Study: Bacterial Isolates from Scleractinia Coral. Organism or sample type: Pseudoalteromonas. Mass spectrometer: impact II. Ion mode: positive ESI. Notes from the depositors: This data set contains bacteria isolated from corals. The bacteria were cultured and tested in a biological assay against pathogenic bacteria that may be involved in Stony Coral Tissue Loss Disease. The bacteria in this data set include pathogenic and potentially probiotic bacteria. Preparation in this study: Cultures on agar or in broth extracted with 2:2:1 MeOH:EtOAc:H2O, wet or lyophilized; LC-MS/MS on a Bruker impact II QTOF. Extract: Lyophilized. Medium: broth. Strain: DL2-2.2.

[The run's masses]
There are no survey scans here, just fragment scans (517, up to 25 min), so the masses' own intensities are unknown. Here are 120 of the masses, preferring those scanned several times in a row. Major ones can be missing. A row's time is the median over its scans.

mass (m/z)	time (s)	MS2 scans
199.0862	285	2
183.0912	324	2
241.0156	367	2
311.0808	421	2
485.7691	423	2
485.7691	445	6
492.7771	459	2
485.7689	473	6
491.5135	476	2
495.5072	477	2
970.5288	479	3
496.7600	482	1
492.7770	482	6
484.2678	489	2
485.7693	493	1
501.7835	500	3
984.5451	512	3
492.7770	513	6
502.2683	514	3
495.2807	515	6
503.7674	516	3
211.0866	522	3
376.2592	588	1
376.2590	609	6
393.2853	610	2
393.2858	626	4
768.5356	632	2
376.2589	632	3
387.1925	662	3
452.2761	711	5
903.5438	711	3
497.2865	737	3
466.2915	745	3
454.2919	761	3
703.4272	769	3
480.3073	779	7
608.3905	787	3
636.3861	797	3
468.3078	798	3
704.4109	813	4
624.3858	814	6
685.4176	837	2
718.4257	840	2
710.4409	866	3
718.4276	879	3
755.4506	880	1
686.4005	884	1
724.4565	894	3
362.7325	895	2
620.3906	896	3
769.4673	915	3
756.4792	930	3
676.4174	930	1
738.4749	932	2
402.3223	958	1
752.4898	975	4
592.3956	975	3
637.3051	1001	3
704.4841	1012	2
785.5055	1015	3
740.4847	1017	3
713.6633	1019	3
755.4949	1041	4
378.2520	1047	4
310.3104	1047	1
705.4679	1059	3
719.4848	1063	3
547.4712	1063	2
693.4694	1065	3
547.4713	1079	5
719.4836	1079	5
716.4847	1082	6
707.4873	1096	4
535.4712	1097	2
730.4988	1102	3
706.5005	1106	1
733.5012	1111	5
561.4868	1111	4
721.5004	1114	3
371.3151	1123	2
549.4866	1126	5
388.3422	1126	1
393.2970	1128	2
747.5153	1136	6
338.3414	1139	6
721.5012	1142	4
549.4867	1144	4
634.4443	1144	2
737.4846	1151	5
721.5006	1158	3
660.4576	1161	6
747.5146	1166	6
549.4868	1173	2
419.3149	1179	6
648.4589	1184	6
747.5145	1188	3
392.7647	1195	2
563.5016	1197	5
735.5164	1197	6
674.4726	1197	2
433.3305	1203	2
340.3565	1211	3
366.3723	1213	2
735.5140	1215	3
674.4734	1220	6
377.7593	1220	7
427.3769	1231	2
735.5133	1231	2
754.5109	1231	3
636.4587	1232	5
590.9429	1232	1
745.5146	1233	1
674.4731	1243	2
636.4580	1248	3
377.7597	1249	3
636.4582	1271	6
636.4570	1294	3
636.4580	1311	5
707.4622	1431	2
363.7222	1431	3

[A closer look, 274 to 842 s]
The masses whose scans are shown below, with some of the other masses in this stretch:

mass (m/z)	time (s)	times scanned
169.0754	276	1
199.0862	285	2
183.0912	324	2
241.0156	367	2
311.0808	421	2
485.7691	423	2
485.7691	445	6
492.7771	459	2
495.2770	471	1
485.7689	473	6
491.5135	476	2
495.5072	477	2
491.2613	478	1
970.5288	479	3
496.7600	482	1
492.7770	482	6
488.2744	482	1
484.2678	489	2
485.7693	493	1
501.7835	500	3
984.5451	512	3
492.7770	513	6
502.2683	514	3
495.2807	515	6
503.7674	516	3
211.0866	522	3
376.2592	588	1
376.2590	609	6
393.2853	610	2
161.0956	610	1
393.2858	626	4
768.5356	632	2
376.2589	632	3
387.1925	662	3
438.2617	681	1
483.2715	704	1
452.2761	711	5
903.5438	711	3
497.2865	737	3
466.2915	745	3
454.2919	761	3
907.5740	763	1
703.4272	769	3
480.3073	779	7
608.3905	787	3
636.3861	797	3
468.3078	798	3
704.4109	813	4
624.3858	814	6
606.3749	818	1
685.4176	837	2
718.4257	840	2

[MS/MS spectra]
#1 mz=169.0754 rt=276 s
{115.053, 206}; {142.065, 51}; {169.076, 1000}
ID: Tentatively Norharman, c1ccc2c(c1)[nH]c1cnccc12 (C11H8N2, [M+H]+). Likely class: Indoles and derivatives.
Peaks:
115.053 = C9H7+ (loss of C2H2N2)
142.065 = C10H8N+ (loss of HCN)
169.076 = precursor
Candidates for C11H8N2 [M+H]+, with the chance of each:
Norharman, c1ccc2c(c1)[nH]c1cnccc12: 0.54
5-Carboline, c1ccc2c(c1)[nH]c1ccncc12: 0.04
something else: 0.42

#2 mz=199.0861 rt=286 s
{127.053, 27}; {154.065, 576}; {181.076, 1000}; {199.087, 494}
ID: Ion C12H11N2O+, likely [M+H]+ of C12H10N2O; structure open.
Peaks:
154.065 = C11H8N+ (loss of CH3NO)
181.076 = C12H9N2+ (loss of H2O)
199.087 = precursor

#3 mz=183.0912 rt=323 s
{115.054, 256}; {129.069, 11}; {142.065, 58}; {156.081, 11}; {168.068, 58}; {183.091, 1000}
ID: C12H10N2, seen as [M+H]+; assigned to Harman, Cc1nccc2c1[nH]c1ccccc12. Likely class: Harmala alkaloids.
Peaks:
115.054 = C9H7+ (loss of C3H4N2)
129.069 = C10H9+ (loss of C2H2N2)
142.065 = C10H8N+ (loss of C2H3N)
156.081 = C11H10N+ (loss of HCN)
168.068 = C11H8N2+•
183.091 = precursor
Candidates for C12H10N2 [M+H]+, with the chance of each:
Harman, Cc1nccc2c1[nH]c1ccccc12: 0.92
something else: 0.08

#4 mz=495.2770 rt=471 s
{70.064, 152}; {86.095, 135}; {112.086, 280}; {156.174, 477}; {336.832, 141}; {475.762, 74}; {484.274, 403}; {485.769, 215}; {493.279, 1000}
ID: Small ions: 156.174 C10H22N+, 86.095 C5H12N+, 70.064 C4H8N+. Commonly read as 70.064 (proline immonium), though other structures fit.

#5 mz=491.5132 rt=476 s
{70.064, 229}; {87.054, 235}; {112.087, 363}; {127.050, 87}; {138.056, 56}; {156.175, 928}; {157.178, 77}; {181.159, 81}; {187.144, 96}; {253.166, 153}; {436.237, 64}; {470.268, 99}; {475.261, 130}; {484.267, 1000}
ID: Small ions: 156.175 C10H22N+, 87.054 C3H7N2O+, 70.064 C4H8N+. Commonly read as 70.064 (proline immonium), though other structures fit.

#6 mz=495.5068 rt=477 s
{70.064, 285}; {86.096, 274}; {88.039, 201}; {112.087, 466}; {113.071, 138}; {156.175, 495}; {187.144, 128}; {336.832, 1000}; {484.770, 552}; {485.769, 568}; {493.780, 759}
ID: Small ions: 113.071 C5H9N2O+, 88.039 C3H6NO2+, 86.096 C5H12N+, 70.064 C4H8N+. Commonly read as 86.096 (leucine or isoleucine immonium), 70.064 (proline immonium), though other structures fit.

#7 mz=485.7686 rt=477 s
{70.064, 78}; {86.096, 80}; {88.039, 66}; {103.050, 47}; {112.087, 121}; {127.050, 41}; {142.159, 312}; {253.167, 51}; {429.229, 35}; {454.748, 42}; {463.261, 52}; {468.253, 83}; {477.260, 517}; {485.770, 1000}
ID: Small ions: 142.159 C9H20N+, 88.039 C3H6NO2+, 86.096 C5H12N+, 70.064 C4H8N+. Commonly read as 86.096 (leucine or isoleucine immonium), 70.064 (proline immonium), though other structures fit.

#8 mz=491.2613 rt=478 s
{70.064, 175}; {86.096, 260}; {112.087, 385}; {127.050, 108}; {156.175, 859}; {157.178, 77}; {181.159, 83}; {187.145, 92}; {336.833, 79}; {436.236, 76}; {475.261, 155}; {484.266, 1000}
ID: Small ions: 86.096 C5H12N+, 70.064 C4H8N+. Commonly read as 86.096 (leucine or isoleucine immonium), 70.064 (proline immonium), though other structures fit.

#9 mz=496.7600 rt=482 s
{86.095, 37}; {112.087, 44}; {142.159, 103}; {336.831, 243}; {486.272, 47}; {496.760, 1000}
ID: Small ions: 142.159 C9H20N+, 86.095 C5H12N+. Commonly read as 86.095 (leucine or isoleucine immonium), though other structures fit.

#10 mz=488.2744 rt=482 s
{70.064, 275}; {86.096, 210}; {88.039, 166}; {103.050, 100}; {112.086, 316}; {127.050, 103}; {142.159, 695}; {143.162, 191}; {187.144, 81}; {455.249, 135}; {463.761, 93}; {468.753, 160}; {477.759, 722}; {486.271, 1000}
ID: Small ions: 142.159 C9H20N+, 103.050 C3H7N2O2+, 88.039 C3H6NO2+, 86.096 C5H12N+, 70.064 C4H8N+. Commonly read as 86.096 (leucine or isoleucine immonium), 70.064 (proline immonium), though other structures fit.

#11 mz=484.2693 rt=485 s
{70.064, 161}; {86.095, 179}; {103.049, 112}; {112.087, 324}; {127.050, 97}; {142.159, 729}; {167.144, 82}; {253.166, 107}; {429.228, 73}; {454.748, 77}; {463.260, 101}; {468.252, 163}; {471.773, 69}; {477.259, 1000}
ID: Small ions: 142.159 C9H20N+, 103.049 C3H7N2O2+, 86.095 C5H12N+, 70.064 C4H8N+. Commonly read as 86.095 (leucine or isoleucine immonium), 70.064 (proline immonium), though other structures fit.

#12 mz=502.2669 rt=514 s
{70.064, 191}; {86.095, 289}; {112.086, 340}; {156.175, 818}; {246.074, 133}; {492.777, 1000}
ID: Small ions: 156.175 C10H22N+, 86.095 C5H12N+, 70.064 C4H8N+. Commonly read as 86.095 (leucine or isoleucine immonium), 70.064 (proline immonium), though other structures fit.

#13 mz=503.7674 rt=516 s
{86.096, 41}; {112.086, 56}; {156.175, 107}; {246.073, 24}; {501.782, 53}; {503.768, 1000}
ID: Small ions: 156.175 C10H22N+, 86.096 C5H12N+. Commonly read as 86.096 (leucine or isoleucine immonium), though other structures fit.

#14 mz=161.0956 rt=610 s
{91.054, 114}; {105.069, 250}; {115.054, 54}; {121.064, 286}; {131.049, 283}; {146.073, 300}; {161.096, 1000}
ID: The ion is C11H13O+.
Peaks:
91.054 = C7H7+ (loss of C4H6O)
105.069 = C8H9+ (loss of C3H4O)
115.054 = C9H7+ (loss of C2H6O)
121.064 = C8H9O+ (loss of C3H4)
131.049 = C9H7O+ (loss of C2H6)
146.073 = C10H10O+•
161.096 = precursor

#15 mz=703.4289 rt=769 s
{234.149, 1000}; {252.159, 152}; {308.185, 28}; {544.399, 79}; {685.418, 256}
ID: Precursor loses H2O to 685.418. Formula candidates: C42H59N2O7+, score 0.11; C37H59N4O9+, score 0.08.

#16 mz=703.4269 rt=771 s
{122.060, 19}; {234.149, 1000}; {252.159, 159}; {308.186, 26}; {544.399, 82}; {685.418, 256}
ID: Formula candidates: C37H59N4O9+, score 0.19.

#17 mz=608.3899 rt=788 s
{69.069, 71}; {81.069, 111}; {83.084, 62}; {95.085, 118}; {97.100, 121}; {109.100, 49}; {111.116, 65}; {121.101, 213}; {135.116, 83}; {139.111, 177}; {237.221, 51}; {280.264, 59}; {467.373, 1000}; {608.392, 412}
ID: The ion is C30H59NO9P+. Likely class: Glycerophospholipids.
Peaks:
69.069 = C5H9+
81.069 = C6H9+
83.084 = C6H11+
95.085 = C7H11+
97.100 = C7H13+
109.100 = C8H13+
111.116 = C8H15+
121.101 = C9H13+
139.111 = C9H15O+
237.221 = C16H29O+
467.373 = C28H51O5+
608.392 = precursor

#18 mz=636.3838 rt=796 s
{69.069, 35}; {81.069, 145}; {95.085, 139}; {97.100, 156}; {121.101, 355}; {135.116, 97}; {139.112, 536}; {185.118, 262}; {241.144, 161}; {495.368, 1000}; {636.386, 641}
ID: A weak lead: PE 26:2;O2, C31H58NO10P, [M+H]+.
Peaks:
81.069 = C6H9+
95.085 = C7H11+
97.100 = C7H13+
121.101 = C9H13+
139.112 = C9H15O+
495.368 = C29H51O6+
636.386 = precursor

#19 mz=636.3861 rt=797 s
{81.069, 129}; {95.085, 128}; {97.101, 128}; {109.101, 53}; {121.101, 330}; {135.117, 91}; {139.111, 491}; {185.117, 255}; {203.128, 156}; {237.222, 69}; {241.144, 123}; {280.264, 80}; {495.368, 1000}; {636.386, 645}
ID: A weak lead: PE 26:2;O2, C31H58NO10P, [M+H]+.
Peaks:
81.069 = C6H9+
95.085 = C7H11+
97.101 = C7H13+
109.101 = C8H13+
121.101 = C9H13+
139.111 = C9H15O+
185.117 = C10H17O3+
203.128 = C13H17NO+•
495.368 = C29H51O6+
636.386 = precursor

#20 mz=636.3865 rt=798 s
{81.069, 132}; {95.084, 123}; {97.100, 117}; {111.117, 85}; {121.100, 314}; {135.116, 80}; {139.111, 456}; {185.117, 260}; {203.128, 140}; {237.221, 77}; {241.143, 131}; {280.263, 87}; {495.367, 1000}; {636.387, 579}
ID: The ion is C31H59NO10P+. Likely class: Glycerophospholipids.
Peaks:
81.069 = C6H9+
95.084 = C7H11+
97.100 = C7H13+
111.117 = C8H15+
121.100 = C9H13+
139.111 = C9H15O+
185.117 = C10H17O3+
203.128 = C10H19O4+
237.221 = C16H29O+
241.143 = C13H21O4+
280.263 = C18H34NO+
495.367 = C29H51O6+
636.387 = precursor

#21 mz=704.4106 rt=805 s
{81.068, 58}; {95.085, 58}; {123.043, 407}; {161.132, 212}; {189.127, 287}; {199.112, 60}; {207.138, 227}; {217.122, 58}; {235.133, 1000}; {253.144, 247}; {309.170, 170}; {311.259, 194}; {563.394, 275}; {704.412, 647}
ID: A weak lead: PE 30:4;O3, C35H62NO11P, [M+H]+.
Peaks:
81.068 = C6H9+
95.085 = C7H11+
123.043 = C7H7O2+
161.132 = C12H17+
189.127 = C13H17O+
207.138 = C13H19O2+
217.122 = C14H17O2+
235.133 = C14H19O3+
253.144 = C14H21O4+
311.259 = C22H33N+•
563.394 = C33H55O7+
704.412 = precursor

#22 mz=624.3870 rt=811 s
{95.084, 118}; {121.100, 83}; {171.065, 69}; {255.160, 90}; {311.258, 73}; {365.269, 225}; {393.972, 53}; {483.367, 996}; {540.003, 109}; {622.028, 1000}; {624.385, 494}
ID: The ion is C30H59NO10P+.

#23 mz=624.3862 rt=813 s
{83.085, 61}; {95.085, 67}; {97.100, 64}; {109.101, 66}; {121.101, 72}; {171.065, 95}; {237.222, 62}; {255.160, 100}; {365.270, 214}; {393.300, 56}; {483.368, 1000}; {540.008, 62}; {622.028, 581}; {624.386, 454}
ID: [M+H]+ of PE 25:1;O2, C30H58NO10P.
Peaks:
83.085 = C6H11+
95.085 = C7H11+
97.100 = C7H13+
109.101 = C8H13+
121.101 = C9H13+
171.065 = C8H11O4+
255.160 = C17H21NO+•
393.300 = C24H41O4+
483.368 = C28H51O6+
624.386 = precursor

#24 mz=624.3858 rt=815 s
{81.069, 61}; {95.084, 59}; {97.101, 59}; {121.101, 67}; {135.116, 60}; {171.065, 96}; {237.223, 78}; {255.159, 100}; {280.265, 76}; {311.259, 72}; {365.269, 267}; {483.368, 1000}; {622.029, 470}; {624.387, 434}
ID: The ion is C30H59NO10P+. Likely class: Glycerophospholipids.
Peaks:
81.069 = C6H9+
95.084 = C7H11+
97.101 = C7H13+
121.101 = C9H13+
255.159 = C14H23O4+
365.269 = C22H37O4+
483.368 = C28H51O6+
624.387 = precursor

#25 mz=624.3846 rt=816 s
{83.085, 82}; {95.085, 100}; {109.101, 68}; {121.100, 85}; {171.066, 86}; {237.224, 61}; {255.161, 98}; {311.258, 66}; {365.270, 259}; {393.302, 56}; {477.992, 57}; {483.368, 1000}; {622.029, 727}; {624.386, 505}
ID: The ion is C30H59NO10P+. Likely class: Glycerophospholipids.
Peaks:
83.085 = C6H11+
95.085 = C7H11+
109.101 = C8H13+
121.100 = C9H13+
311.258 = C19H35O3+
483.368 = C28H51O6+
624.386 = precursor

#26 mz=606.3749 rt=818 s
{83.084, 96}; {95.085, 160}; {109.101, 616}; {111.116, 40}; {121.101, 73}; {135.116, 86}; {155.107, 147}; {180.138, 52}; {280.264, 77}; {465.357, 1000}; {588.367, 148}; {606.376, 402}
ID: The ion is C30H57NO9P+. Likely class: Glycerophospholipids.
Peaks:
83.084 = C6H11+
95.085 = C7H11+
109.101 = C8H13+
111.116 = C8H15+
121.101 = C9H13+
180.138 = C11H18NO+
280.264 = C18H34NO+
465.357 = C28H49O5+
606.376 = precursor

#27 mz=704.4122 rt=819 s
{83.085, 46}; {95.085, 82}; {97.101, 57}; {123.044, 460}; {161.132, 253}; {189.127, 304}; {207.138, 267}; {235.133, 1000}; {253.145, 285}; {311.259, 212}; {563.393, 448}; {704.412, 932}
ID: A weak lead: PE 30:4;O3, C35H62NO11P, [M+H]+.
Peaks:
83.085 = C6H11+
95.085 = C7H11+
97.101 = C7H13+
123.044 = C7H7O2+
161.132 = C12H17+
189.127 = C13H17O+
207.138 = C13H19O2+
235.133 = C14H19O3+
253.145 = C17H19NO+•
311.259 = C22H33N+•
563.393 = C33H55O7+
704.412 = precursor

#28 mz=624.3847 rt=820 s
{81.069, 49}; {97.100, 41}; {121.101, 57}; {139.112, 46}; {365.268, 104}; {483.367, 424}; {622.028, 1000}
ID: The ion is C30H59NO10P+. Some main peaks are unassigned, so the spectrum may be mixed.

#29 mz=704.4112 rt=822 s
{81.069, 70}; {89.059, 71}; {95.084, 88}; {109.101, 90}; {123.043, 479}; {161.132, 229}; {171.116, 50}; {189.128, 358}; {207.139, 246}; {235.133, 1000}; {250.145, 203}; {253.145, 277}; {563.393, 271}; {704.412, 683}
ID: A weak lead: PE 30:4;O3, C35H62NO11P, [M+H]+.
Peaks:
81.069 = C6H9+
89.059 = C4H9O2+
95.084 = C7H11+
109.101 = C8H13+
123.043 = C7H7O2+
161.132 = C12H17+
171.116 = C13H15+
235.133 = C14H19O3+
253.145 = C17H19NO+•
563.393 = C33H55O7+
704.412 = precursor

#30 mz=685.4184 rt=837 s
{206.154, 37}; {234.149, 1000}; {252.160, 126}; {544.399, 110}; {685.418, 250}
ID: Best ion formula, uncertain: C35H67KO8P+. This ion alone may not settle the call. Some main peaks are unassigned, so the spectrum may be mixed.

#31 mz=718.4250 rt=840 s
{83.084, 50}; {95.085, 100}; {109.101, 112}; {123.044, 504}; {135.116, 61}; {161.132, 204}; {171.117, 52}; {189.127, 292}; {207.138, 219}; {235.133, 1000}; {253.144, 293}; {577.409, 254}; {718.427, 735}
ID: Small ions: 171.117 C13H15+, 161.132 C12H17+, 109.101 C8H13+, 95.085 C7H11+.

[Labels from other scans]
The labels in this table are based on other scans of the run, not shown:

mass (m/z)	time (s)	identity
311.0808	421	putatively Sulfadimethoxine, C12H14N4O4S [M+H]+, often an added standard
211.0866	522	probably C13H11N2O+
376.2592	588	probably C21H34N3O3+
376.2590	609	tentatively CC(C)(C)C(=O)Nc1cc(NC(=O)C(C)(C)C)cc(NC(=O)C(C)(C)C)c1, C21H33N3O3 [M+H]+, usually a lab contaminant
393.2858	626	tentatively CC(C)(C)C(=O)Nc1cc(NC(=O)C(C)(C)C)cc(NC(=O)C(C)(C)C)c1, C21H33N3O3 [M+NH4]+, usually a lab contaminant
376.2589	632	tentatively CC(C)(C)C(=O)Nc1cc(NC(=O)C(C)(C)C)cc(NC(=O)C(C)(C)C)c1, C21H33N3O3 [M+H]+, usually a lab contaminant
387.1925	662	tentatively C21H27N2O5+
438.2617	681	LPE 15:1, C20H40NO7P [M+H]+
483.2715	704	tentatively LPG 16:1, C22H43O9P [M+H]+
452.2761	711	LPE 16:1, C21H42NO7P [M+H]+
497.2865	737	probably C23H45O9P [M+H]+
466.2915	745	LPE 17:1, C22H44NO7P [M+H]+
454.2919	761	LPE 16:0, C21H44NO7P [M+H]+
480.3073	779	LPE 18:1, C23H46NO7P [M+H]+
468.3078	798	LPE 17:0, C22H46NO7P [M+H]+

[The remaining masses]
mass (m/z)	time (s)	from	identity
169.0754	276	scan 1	tentatively Norharman, C11H8N2 [M+H]+
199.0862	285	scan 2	probably C12H10N2O [M+H]+
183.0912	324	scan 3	Harman, C12H10N2 [M+H]+
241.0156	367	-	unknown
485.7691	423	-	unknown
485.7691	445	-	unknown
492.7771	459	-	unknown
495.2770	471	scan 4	unknown
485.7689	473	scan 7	unknown
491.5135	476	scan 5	unknown
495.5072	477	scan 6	unknown
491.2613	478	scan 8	unknown
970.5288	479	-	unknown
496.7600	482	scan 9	unknown
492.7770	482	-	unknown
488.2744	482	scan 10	unknown
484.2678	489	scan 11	unknown
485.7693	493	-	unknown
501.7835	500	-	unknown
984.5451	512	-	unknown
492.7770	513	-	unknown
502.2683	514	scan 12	unknown
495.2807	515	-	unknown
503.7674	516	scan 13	unknown
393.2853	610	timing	probably [M+NH4]+ of the molecule that gives 376.2590 (C21H33N3O3), usually a lab contaminant
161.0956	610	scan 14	C11H13O+
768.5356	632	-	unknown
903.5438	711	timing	probably [2M+H]+ of the molecule that gives 452.2761 (LPE 16:1)
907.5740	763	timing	probably [2M+H]+ of the molecule that gives 454.2919 (LPE 16:0)
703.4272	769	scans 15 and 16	unknown
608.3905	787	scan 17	C30H59NO9P+
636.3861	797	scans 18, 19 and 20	tentatively PE 26:2;O2, C31H58NO10P [M+H]+
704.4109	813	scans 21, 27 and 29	tentatively PE 30:4;O3, C35H62NO11P [M+H]+
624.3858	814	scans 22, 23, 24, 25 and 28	PE 25:1;O2, C30H58NO10P [M+H]+
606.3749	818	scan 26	C30H57NO9P+
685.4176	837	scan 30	tentatively C35H67KO8P+ (the spectrum may be mixed)
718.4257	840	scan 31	unknown

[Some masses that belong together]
- At 609 s, 2 masses probably come from one molecule, tentatively CC(C)(C)C(=O)Nc1cc(NC(=O)C(C)(C)C)cc(NC(=O)C(C)(C)C)c1 (C21H33N3O3), usually a lab contaminant: 376.2590 [M+H]+ and 393.2853 [M+NH4]+.
- At 711 s, 2 masses probably come from one molecule, LPE 16:1 (C21H42NO7P): 452.2761 [M+H]+ and 903.5438 [2M+H]+.
- At 761 s, 2 masses probably come from one molecule, LPE 16:0 (C21H44NO7P): 454.2919 [M+H]+ and 907.5740 [2M+H]+.